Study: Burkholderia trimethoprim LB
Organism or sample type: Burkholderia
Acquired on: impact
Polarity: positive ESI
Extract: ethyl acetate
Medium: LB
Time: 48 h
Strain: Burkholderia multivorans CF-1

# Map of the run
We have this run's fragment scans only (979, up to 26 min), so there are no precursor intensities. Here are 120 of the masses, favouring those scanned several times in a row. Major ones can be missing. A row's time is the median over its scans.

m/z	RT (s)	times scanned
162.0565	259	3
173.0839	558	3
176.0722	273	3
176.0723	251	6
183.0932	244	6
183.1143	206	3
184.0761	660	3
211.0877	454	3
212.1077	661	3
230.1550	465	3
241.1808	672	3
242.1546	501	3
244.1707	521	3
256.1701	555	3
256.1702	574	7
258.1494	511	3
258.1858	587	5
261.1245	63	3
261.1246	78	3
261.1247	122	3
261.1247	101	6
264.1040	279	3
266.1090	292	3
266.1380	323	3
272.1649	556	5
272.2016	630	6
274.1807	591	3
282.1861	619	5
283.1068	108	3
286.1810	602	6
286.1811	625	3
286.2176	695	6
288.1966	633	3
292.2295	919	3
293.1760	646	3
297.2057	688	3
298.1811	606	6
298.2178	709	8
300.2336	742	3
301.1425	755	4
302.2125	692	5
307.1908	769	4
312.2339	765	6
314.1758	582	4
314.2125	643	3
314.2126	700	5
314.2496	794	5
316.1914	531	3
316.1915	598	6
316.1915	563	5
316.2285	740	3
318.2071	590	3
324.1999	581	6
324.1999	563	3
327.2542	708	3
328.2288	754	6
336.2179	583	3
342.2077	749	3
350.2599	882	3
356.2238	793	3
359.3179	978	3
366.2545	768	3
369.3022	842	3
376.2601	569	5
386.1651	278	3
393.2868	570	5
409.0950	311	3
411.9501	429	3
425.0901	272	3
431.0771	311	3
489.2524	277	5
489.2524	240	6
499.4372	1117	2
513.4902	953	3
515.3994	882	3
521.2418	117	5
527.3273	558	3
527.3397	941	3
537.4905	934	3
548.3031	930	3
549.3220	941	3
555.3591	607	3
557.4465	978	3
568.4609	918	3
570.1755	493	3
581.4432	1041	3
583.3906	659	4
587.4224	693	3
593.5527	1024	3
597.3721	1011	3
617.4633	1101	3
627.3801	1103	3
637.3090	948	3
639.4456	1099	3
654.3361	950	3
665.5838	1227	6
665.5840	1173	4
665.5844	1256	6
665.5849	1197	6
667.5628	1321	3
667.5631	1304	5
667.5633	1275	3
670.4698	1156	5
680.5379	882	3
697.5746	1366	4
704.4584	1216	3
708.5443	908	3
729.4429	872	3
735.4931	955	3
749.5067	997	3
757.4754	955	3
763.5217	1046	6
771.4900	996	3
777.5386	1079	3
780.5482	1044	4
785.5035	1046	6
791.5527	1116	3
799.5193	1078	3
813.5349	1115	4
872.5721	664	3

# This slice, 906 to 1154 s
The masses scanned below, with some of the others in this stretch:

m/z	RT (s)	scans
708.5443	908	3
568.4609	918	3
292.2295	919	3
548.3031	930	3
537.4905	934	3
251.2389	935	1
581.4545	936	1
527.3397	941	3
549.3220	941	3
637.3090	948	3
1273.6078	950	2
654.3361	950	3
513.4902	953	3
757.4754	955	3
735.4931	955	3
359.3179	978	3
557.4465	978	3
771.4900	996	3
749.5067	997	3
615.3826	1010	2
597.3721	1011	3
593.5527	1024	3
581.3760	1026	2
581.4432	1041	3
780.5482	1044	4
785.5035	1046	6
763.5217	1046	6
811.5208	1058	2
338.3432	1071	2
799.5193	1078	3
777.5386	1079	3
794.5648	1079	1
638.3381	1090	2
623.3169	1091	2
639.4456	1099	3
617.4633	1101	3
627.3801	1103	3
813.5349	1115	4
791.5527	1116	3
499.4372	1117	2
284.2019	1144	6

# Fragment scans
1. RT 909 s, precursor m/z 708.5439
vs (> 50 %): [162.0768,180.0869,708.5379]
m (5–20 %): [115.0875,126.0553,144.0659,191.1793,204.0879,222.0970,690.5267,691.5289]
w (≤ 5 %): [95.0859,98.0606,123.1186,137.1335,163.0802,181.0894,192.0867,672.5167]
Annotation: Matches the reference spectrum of Bacteriohopanetetrol carbapseudopentose ether. Formula C41H73NO8, ion [M+H]+, structure CC(CCC(O)C(O)C(O)COC1C(N)C(O)C(O)C1(O)CO)C1CCC2(C)C1CCC1(C)C2CCC2C3(C)CCCC(C)(C)C3CCC21C.
Fragment ions: 95.0859 = C7H11+; 123.1186 = C9H15+; 126.0553 = C6H8NO2+; 137.1335 = C10H17+; 144.0659 = C6H10NO3+; 162.0768 = C6H12NO4+; 180.0869 = C6H14NO5+; 191.1793 = C14H23+; 204.0879 = C8H14NO5+; 222.0970 = C8H16NO6+; 690.5267 = C41H72NO7+ loss of H2O; 708.5379 = C41H74NO8+ (precursor)

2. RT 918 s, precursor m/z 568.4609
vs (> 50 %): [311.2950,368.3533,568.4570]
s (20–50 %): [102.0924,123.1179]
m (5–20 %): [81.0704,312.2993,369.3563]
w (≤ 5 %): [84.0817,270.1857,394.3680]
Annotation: Ion C33H62NO6+, likely [M+H]+ of C33H61NO6; structure open. Confidence 0.97.
Structure candidates for C33H61NO6 [M+H]+, most likely first: CCCCCCCCCCCCCCCCCC(=O)OCCN1C(C)(C)CC(OC(=O)CCC(=O)O)CC1(C)C (in silico), p=0.22; something else, p=0.78
Fragment ions: 81.0704 = C6H9+; 84.0817 = C5H10N+; 102.0924 = C5H12NO+; 123.1179 = C9H15+; 270.1857 = C18H24NO+; 311.2950 = C20H39O2+; 368.3533 = C23H46NO2+; 394.3680 = C25H48NO2+; 568.4570 = C33H62NO6+ (precursor)

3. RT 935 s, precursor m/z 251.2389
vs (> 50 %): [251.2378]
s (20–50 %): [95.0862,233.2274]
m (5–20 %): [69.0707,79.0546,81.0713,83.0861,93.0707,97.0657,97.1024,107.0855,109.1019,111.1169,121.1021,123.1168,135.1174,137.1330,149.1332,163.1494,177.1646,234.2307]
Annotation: The ion is C17H31O+. Confidence 1.00.
Fragment ions: 69.0707 = C5H9+; 79.0546 = C6H7+; 81.0713 = C6H9+; 83.0861 = C6H11+; 93.0707 = C7H9+; 95.0862 = C7H11+; 97.0657 = C6H9O+; 97.1024 = C7H13+; 107.0855 = C8H11+; 109.1019 = C8H13+; 111.1169 = C8H15+; 121.1021 = C9H13+; 123.1168 = C9H15+; 135.1174 = C10H15+; 137.1330 = C10H17+; 149.1332 = C11H17+; 163.1494 = C12H19+ loss of C5H12O; 177.1646 = C13H21+ loss of C4H10O; 233.2274 = C17H29+ loss of H2O; 251.2378 = C17H31O+ (precursor)

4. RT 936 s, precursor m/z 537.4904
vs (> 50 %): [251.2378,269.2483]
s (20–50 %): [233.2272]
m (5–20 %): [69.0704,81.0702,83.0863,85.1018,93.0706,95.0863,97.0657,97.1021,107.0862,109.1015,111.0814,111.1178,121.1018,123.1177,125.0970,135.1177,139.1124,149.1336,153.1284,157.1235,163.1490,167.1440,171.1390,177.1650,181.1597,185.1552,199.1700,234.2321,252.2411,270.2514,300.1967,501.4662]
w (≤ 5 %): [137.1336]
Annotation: The ion is C34H65O4+. Confidence 1.00.
Fragment ions: 69.0704 = C5H9+; 81.0702 = C6H9+; 83.0863 = C6H11+; 85.1018 = C6H13+; 93.0706 = C7H9+; 95.0863 = C7H11+; 97.0657 = C6H9O+; 97.1021 = C7H13+; 107.0862 = C8H11+; 109.1015 = C8H13+; 111.0814 = C7H11O+; 111.1178 = C8H15+; 121.1018 = C9H13+; 123.1177 = C9H15+; 125.0970 = C8H13O+; 135.1177 = C10H15+; 137.1336 = C10H17+; 139.1124 = C9H15O+; 149.1336 = C11H17+; 153.1284 = C10H17O+; 157.1235 = C9H17O2+; 163.1490 = C12H19+; 167.1440 = C11H19O+; 171.1390 = C10H19O2+; 177.1650 = C13H21+; 181.1597 = C12H21O+; 185.1552 = C11H21O2+; 199.1700 = C12H23O2+; 233.2272 = C17H29+; 251.2378 = C17H31O+; 269.2483 = C17H33O2+; 501.4662 = C34H61O2+ loss of 2 H2O

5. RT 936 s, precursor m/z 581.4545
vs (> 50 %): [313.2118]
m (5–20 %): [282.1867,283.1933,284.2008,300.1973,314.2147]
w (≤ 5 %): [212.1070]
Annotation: Candidate ion formulas, none certain: C33H61N2O6+, score 0.21.

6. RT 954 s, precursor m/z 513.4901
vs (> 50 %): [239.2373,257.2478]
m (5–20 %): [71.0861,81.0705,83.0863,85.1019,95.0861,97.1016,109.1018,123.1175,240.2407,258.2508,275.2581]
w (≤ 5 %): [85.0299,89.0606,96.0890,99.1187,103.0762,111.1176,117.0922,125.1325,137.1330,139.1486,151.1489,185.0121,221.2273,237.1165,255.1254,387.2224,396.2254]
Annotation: The ion is C32H65O4+. Confidence 1.00.
Fragment ions: 71.0861 = C5H11+; 81.0705 = C6H9+; 83.0863 = C6H11+; 85.1019 = C6H13+; 95.0861 = C7H11+; 97.1016 = C7H13+; 103.0762 = C5H11O2+; 109.1018 = C8H13+; 123.1175 = C9H15+; 239.2373 = C16H31O+; 257.2478 = C16H33O2+; 275.2581 = C16H35O3+

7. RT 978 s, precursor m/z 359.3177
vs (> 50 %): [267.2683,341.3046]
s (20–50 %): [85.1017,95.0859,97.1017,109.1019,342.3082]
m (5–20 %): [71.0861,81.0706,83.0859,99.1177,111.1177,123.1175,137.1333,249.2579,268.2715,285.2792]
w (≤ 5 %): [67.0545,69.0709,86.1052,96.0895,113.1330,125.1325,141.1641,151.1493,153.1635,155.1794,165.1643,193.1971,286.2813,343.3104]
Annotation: [M+H]+ of C21H42O4. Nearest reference: MG 18:0; the fit is partial. The spectrum gives chain length, not branching or attachment site.
Fragment ions: 67.0545 = C5H7+; 69.0709 = C5H9+; 71.0861 = C5H11+; 81.0706 = C6H9+; 83.0859 = C6H11+; 85.1017 = C6H13+; 95.0859 = C7H11+; 97.1017 = C7H13+; 99.1177 = C7H15+; 109.1019 = C8H13+; 111.1177 = C8H15+; 123.1175 = C9H15+; 125.1325 = C9H17+; 137.1333 = C10H17+; 151.1493 = C11H19+; 165.1643 = C12H21+; 249.2579 = C18H33+; 267.2683 = C18H35O+ loss of C3H8O3; 285.2792 = C18H37O2+ loss of C3H6O2; 341.3046 = C21H41O3+ loss of H2O

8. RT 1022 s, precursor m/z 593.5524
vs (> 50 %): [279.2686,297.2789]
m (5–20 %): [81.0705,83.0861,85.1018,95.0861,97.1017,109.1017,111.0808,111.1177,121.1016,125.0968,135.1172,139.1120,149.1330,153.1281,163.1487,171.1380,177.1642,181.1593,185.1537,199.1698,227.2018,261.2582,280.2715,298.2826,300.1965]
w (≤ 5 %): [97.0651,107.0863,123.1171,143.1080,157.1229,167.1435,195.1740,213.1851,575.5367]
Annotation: The ion is C38H73O4+. Confidence 0.98.
Fragment ions: 81.0705 = C6H9+; 83.0861 = C6H11+; 85.1018 = C6H13+; 95.0861 = C7H11+; 97.0651 = C6H9O+; 97.1017 = C7H13+; 107.0863 = C8H11+; 109.1017 = C8H13+; 111.0808 = C7H11O+; 111.1177 = C8H15+; 121.1016 = C9H13+; 123.1171 = C9H15+; 125.0968 = C8H13O+; 135.1172 = C10H15+; 139.1120 = C9H15O+; 143.1080 = C8H15O2+; 149.1330 = C11H17+; 153.1281 = C10H17O+; 157.1229 = C9H17O2+; 163.1487 = C12H19+; 167.1435 = C11H19O+; 171.1380 = C10H19O2+; 177.1642 = C13H21+; 181.1593 = C12H21O+; 185.1537 = C11H21O2+; 195.1740 = C13H23O+; 199.1698 = C12H23O2+; 213.1851 = C13H25O2+; 227.2018 = C14H27O2+; 261.2582 = C19H33+; 279.2686 = C19H35O+; 297.2789 = C19H37O2+; 575.5367 = C38H71O3+ loss of H2O

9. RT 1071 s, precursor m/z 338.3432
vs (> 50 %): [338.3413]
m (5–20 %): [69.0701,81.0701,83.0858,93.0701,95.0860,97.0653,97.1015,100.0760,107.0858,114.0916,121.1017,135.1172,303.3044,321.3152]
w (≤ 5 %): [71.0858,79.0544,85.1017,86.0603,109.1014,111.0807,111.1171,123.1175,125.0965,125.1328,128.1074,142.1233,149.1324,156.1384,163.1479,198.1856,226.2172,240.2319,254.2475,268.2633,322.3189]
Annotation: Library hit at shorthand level: FA 22:1 amide | C22H43NO | [M+H]+.
Fragment ions: 81.0701 = C6H9+; 83.0858 = C6H11+; 85.1017 = C6H13+; 86.0603 = C4H8NO+; 93.0701 = C7H9+; 95.0860 = C7H11+; 97.0653 = C6H9O+; 97.1015 = C7H13+; 100.0760 = C5H10NO+; 107.0858 = C8H11+; 109.1014 = C8H13+; 111.0807 = C7H11O+; 111.1171 = C8H15+; 114.0916 = C6H12NO+; 121.1017 = C9H13+; 123.1175 = C9H15+; 125.0965 = C8H13O+; 125.1328 = C9H17+; 128.1074 = C7H14NO+; 135.1172 = C10H15+; 142.1233 = C8H16NO+; 149.1324 = C11H17+; 156.1384 = C9H18NO+; 163.1479 = C12H19+; 198.1856 = C12H24NO+; 226.2172 = C14H28NO+; 240.2319 = C15H30NO+ loss of C7H14; 254.2475 = C16H32NO+ loss of C6H12; 268.2633 = C17H34NO+ loss of C5H10; 303.3044 = C22H39+ loss of H2O + NH3; 321.3152 = C22H41O+ loss of NH3; 338.3413 = C22H44NO+ (precursor)

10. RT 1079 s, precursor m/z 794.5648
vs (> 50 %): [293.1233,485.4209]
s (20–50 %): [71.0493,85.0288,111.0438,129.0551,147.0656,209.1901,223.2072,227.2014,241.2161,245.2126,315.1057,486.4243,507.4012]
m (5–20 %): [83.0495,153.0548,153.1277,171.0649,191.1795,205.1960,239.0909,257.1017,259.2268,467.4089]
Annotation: Best ion formula, uncertain: C41H80NO13+. Another ion of the same compound would help confirm this. Confidence 0.87.
Fragment ions: 71.0493 = C4H7O+; 83.0495 = C5H7O+; 85.0288 = C4H5O2+; 111.0438 = C6H7O2+; 129.0551 = C6H9O3+; 147.0656 = C6H11O4+; 153.0548 = C8H9O3+; 153.1277 = C10H17O+; 171.0649 = C8H11O4+; 191.1795 = C14H23+; 205.1960 = C15H25+; 209.1901 = C14H25O+; 223.2072 = C15H27O+; 227.2014 = C14H27O2+; 239.0909 = C12H15O5+; 241.2161 = C15H29O2+; 245.2126 = C14H29O3+; 257.1017 = C12H17O6+; 259.2268 = C15H31O3+; 293.1233 = C12H21O8+; 467.4089 = C29H55O4+; 485.4209 = C29H57O5+

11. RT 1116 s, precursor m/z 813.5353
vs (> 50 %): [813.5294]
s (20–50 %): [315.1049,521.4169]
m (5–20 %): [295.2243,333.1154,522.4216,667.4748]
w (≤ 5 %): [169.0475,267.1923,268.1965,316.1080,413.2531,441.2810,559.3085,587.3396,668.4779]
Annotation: Ion C42H78NaO13+, likely [M+Na]+ of C42H78O13; structure open. Confidence 0.95.
Structure candidates for C42H78O13 [M+Na]+, most likely first: CCCCCCCCCCCCCC(CC(=O)O)OC(=O)CC(CCCCCCCCCCC)OC1OC(C)C(O)C(O)C1OC1OC(C)C(O)C(O)C1O (in silico), p=0.08; CCCCCCCCCCCCCC(CC(=O)OC(CCCCCCCCCCC)CC(=O)O)OC1OC(C)C(O)C(O)C1OC1OC(C)C(O)C(O)C1O (in silico), p=0.05; something else, p=0.87
Fragment ions: 169.0475 = C6H10NaO4+; 267.1923 = C14H28NaO3+; 295.2243 = C16H32NaO3+; 667.4748 = C36H68NaO9+; 813.5294 = C42H78NaO13+ (precursor)

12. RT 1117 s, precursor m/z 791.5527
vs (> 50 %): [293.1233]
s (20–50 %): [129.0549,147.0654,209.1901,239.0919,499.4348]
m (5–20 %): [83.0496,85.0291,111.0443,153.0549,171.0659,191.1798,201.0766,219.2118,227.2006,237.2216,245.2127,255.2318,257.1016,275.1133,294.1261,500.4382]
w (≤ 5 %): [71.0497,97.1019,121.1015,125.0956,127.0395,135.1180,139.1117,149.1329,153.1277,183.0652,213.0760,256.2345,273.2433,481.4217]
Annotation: Comes out with scan 11, and together they fit one molecule, C42H78O13, as [M+Na]+ there and [M+H]+ here. The ion is then C42H79O13+.
Structure candidates for C42H78O13 [M+H]+, most likely first: CCCCCCCCCCCCCC(CC(=O)O)OC(=O)CC(CCCCCCCCCCC)OC1OC(C)C(O)C(O)C1OC1OC(C)C(O)C(O)C1O (in silico), p=0.09; CCCCCCCCCCCCCC(CC(=O)OC(CCCCCCCCCCC)CC(=O)O)OC1OC(C)C(O)C(O)C1OC1OC(C)C(O)C(O)C1O (in silico), p=0.03; something else, p=0.88
Fragment ions: 83.0496 = C5H7O+; 85.0291 = C4H5O2+; 111.0443 = C6H7O2+; 129.0549 = C6H9O3+; 135.1180 = C10H15+; 139.1117 = C9H15O+; 147.0654 = C6H11O4+; 153.0549 = C8H9O3+; 171.0659 = C8H11O4+; 191.1798 = C14H23+; 201.0766 = C9H13O5+; 209.1901 = C14H25O+; 219.2118 = C16H27+; 227.2006 = C14H27O2+; 237.2216 = C16H29O+; 239.0919 = C12H15O5+; 245.2127 = C14H29O3+; 255.2318 = C16H31O2+; 257.1016 = C12H17O6+; 273.2433 = C16H33O3+; 275.1133 = C12H19O7+; 293.1233 = C12H21O8+; 481.4217 = C30H57O4+; 499.4348 = C30H59O5+

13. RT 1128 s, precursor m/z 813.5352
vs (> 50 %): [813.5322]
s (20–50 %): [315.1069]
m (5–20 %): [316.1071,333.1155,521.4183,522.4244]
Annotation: Best ion formula, uncertain: C42H78NaO13+. Another ion of the same compound would help confirm this. Confidence 0.69.

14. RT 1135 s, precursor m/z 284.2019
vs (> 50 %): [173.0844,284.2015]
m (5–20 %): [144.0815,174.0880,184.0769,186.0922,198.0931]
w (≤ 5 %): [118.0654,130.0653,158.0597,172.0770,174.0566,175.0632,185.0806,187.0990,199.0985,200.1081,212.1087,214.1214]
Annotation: [M+H]+ of C19H25NO; best candidate, uncertain: 3-methyl-2-[(E)-non-2-enyl]-1H-quinolin-4-one, CCCCCCC=CCc1[nH]c2ccccc2c(=O)c1C. Confidence 0.62. Class: Quinolines and derivatives.
Structure candidates for C19H25NO [M+H]+, most likely first: 3-methyl-2-[(E)-non-2-enyl]-1H-quinolin-4-one, CCCCCCC=CCc1[nH]c2ccccc2c(=O)c1C, p=0.62; 2-methyl-3-[(Z)-non-2-enyl]-1H-quinolin-4-one, CCCCCCC=CCc1c(C)[nH]c2ccccc2c1=O, p=0.06; something else, p=0.32
Fragment ions: 144.0815 = C10H10N+; 172.0770 = C11H10NO+; 184.0769 = C12H10NO+; 186.0922 = C12H12NO+ loss of C7H14; 198.0931 = C13H12NO+ loss of C6H14; 200.1081 = C13H14NO+ loss of C6H12; 212.1087 = C14H14NO+ loss of C5H12; 284.2015 = C19H26NO+ (precursor)

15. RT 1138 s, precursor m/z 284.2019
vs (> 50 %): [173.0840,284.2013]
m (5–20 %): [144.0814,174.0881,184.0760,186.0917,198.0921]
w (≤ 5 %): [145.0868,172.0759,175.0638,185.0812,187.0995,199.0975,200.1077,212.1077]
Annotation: [M+H]+ of C19H25NO; best candidate, uncertain: 3-methyl-2-[(E)-non-2-enyl]-1H-quinolin-4-one, CCCCCCC=CCc1[nH]c2ccccc2c(=O)c1C. Confidence 0.62.
Structure candidates for C19H25NO [M+H]+, most likely first: 3-methyl-2-[(E)-non-2-enyl]-1H-quinolin-4-one, CCCCCCC=CCc1[nH]c2ccccc2c(=O)c1C, p=0.62; 2-methyl-3-[(Z)-non-2-enyl]-1H-quinolin-4-one, CCCCCCC=CCc1c(C)[nH]c2ccccc2c1=O, p=0.06; something else, p=0.32
Fragment ions: 144.0814 = C10H10N+; 172.0759 = C11H10NO+; 184.0760 = C12H10NO+; 186.0917 = C12H12NO+ loss of C7H14; 198.0921 = C13H12NO+ loss of C6H14; 200.1077 = C13H14NO+ loss of C6H12; 212.1077 = C14H14NO+ loss of C5H12; 284.2013 = C19H26NO+ (precursor)

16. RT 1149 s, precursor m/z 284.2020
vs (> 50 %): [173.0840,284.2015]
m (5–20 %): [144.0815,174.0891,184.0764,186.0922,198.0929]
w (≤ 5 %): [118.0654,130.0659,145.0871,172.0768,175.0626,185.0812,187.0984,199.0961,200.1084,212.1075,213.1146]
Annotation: [M+H]+ of C19H25NO; best candidate, uncertain: 3-methyl-2-[(E)-non-2-enyl]-1H-quinolin-4-one, CCCCCCC=CCc1[nH]c2ccccc2c(=O)c1C. Confidence 0.62.
Structure candidates for C19H25NO [M+H]+, most likely first: 3-methyl-2-[(E)-non-2-enyl]-1H-quinolin-4-one, CCCCCCC=CCc1[nH]c2ccccc2c(=O)c1C, p=0.62; 2-methyl-3-[(Z)-non-2-enyl]-1H-quinolin-4-one, CCCCCCC=CCc1c(C)[nH]c2ccccc2c1=O, p=0.06; something else, p=0.32
Fragment ions: 144.0815 = C10H10N+; 172.0768 = C11H10NO+; 184.0764 = C12H10NO+; 186.0922 = C12H12NO+ loss of C7H14; 198.0929 = C13H12NO+ loss of C6H14; 284.2015 = C19H26NO+ (precursor)

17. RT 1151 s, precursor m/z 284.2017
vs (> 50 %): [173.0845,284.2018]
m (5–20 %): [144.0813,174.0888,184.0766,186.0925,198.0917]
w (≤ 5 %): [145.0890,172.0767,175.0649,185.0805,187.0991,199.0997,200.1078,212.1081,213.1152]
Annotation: [M+H]+ of C19H25NO; best candidate, uncertain: 3-methyl-2-[(E)-non-2-enyl]-1H-quinolin-4-one, CCCCCCC=CCc1[nH]c2ccccc2c(=O)c1C. Confidence 0.62.
Structure candidates for C19H25NO [M+H]+, most likely first: 3-methyl-2-[(E)-non-2-enyl]-1H-quinolin-4-one, CCCCCCC=CCc1[nH]c2ccccc2c(=O)c1C, p=0.62; 2-methyl-3-[(Z)-non-2-enyl]-1H-quinolin-4-one, CCCCCCC=CCc1c(C)[nH]c2ccccc2c1=O, p=0.06; something else, p=0.32
Fragment ions: 144.0813 = C10H10N+; 172.0767 = C11H10NO+; 184.0766 = C12H10NO+; 186.0925 = C12H12NO+ loss of C7H14; 198.0917 = C13H12NO+ loss of C6H14; 200.1078 = C13H14NO+ loss of C6H12; 212.1081 = C14H14NO+ loss of C5H12; 284.2018 = C19H26NO+ (precursor)

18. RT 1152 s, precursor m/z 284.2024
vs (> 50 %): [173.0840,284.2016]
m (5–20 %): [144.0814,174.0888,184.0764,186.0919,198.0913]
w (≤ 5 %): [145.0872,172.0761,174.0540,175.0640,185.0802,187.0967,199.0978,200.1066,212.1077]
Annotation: [M+H]+ of C19H25NO; best candidate, uncertain: 3-methyl-2-[(E)-non-2-enyl]-1H-quinolin-4-one, CCCCCCC=CCc1[nH]c2ccccc2c(=O)c1C. Confidence 0.62.
Structure candidates for C19H25NO [M+H]+, most likely first: 3-methyl-2-[(E)-non-2-enyl]-1H-quinolin-4-one, CCCCCCC=CCc1[nH]c2ccccc2c(=O)c1C, p=0.62; 2-methyl-3-[(Z)-non-2-enyl]-1H-quinolin-4-one, CCCCCCC=CCc1c(C)[nH]c2ccccc2c1=O, p=0.06; something else, p=0.32
Fragment ions: 144.0814 = C10H10N+; 172.0761 = C11H10NO+; 184.0764 = C12H10NO+; 186.0919 = C12H12NO+ loss of C7H14; 198.0913 = C13H12NO+ loss of C6H14; 284.2016 = C19H26NO+ (precursor)

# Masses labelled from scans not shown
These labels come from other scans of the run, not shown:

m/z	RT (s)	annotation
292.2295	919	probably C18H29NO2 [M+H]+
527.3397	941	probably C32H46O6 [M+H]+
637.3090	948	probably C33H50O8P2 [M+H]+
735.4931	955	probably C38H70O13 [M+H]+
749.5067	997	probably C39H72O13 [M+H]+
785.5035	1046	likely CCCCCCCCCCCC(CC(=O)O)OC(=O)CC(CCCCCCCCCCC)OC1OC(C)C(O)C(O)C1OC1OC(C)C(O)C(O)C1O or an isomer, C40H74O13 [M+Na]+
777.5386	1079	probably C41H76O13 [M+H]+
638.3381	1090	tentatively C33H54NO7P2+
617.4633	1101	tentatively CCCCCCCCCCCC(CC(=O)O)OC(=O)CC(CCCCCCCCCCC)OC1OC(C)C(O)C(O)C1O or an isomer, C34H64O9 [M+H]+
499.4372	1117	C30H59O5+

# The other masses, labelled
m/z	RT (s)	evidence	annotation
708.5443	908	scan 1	putatively Bacteriohopanetetrol carbapseudopentose ether, C41H73NO8 [M+H]+
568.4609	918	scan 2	probably C33H61NO6 [M+H]+
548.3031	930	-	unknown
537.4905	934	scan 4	C34H65O4+
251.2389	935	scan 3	C17H31O+
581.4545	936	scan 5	unknown
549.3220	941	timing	probably [M+Na]+ of the molecule that gives 527.3397 (C32H46O6)
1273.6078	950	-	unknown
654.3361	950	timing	probably [M+NH4]+ of the molecule that gives 637.3090 (C33H50O8P2)
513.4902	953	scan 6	C32H65O4+
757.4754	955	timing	probably [M+Na]+ of the molecule that gives 735.4931 (C38H70O13)
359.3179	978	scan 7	tentatively MG 18:0 or an isomer, C21H42O4 [M+H]+
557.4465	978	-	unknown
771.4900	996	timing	probably [M+Na]+ of the molecule that gives 749.5067 (C39H72O13)
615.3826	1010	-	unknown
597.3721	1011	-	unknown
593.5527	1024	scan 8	C38H73O4+
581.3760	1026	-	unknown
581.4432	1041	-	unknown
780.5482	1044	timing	probably [M+NH4]+ of the molecule that gives 785.5035 (C40H74O13)
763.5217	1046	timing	probably [M+H]+ of the molecule that gives 785.5035 (C40H74O13)
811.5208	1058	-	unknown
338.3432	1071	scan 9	putatively FA 22:1 amide, C22H43NO [M+H]+, usually a lab contaminant
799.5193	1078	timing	probably [M+Na]+ of the molecule that gives 777.5386 (C41H76O13)
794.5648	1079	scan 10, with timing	probably [M+NH4]+ of the molecule that gives 777.5386 (C41H76O13)
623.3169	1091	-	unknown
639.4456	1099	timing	probably [M+Na]+ of the molecule that gives 617.4633 (C34H64O9)
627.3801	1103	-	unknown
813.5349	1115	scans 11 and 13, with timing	probably [M+Na]+ of the molecule that gives 791.5527 (C42H78O13)
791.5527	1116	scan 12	probably C42H78O13 [M+H]+
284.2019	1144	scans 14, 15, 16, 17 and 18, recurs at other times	tentatively 3-methyl-2-[(E)-non-2-enyl]-1H-quinolin-4-one, C19H25NO [M+H]+ (perhaps background, or a peak's tail)

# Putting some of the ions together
- At 941 s, 2 masses probably come from one molecule, C32H46O6: 527.3397 [M+H]+ and 549.3220 [M+Na]+.
- At 948 s, 2 masses probably come from one molecule, C33H50O8P2: 637.3090 [M+H]+ and 654.3361 [M+NH4]+.
- At 955 s, 2 masses probably come from one molecule, C38H70O13: 735.4931 [M+H]+ and 757.4754 [M+Na]+.
- At 997 s, 2 masses probably come from one molecule, C39H72O13: 749.5067 [M+H]+ and 771.4900 [M+Na]+.
- At 1046 s, 3 masses probably come from one molecule, likely CCCCCCCCCCCC(CC(=O)O)OC(=O)CC(CCCCCCCCCCC)OC1OC(C)C(O)C(O)C1OC1OC(C)C(O)C(O)C1O or an isomer (C40H74O13): 785.5035 [M+Na]+, 763.5217 [M+H]+ and 780.5482 [M+NH4]+.
- At 1079 s, 3 masses probably come from one molecule, C41H76O13: 777.5386 [M+H]+, 799.5193 [M+Na]+ and 794.5648 [M+NH4]+.
- At 1101 s, 2 masses probably come from one molecule, tentatively CCCCCCCCCCCC(CC(=O)O)OC(=O)CC(CCCCCCCCCCC)OC1OC(C)C(O)C(O)C1O or an isomer (C34H64O9): 617.4633 [M+H]+ and 639.4456 [M+Na]+.
- At 1116 s, 2 masses probably come from one molecule, C42H78O13: 791.5527 [M+H]+ and 813.5349 [M+Na]+.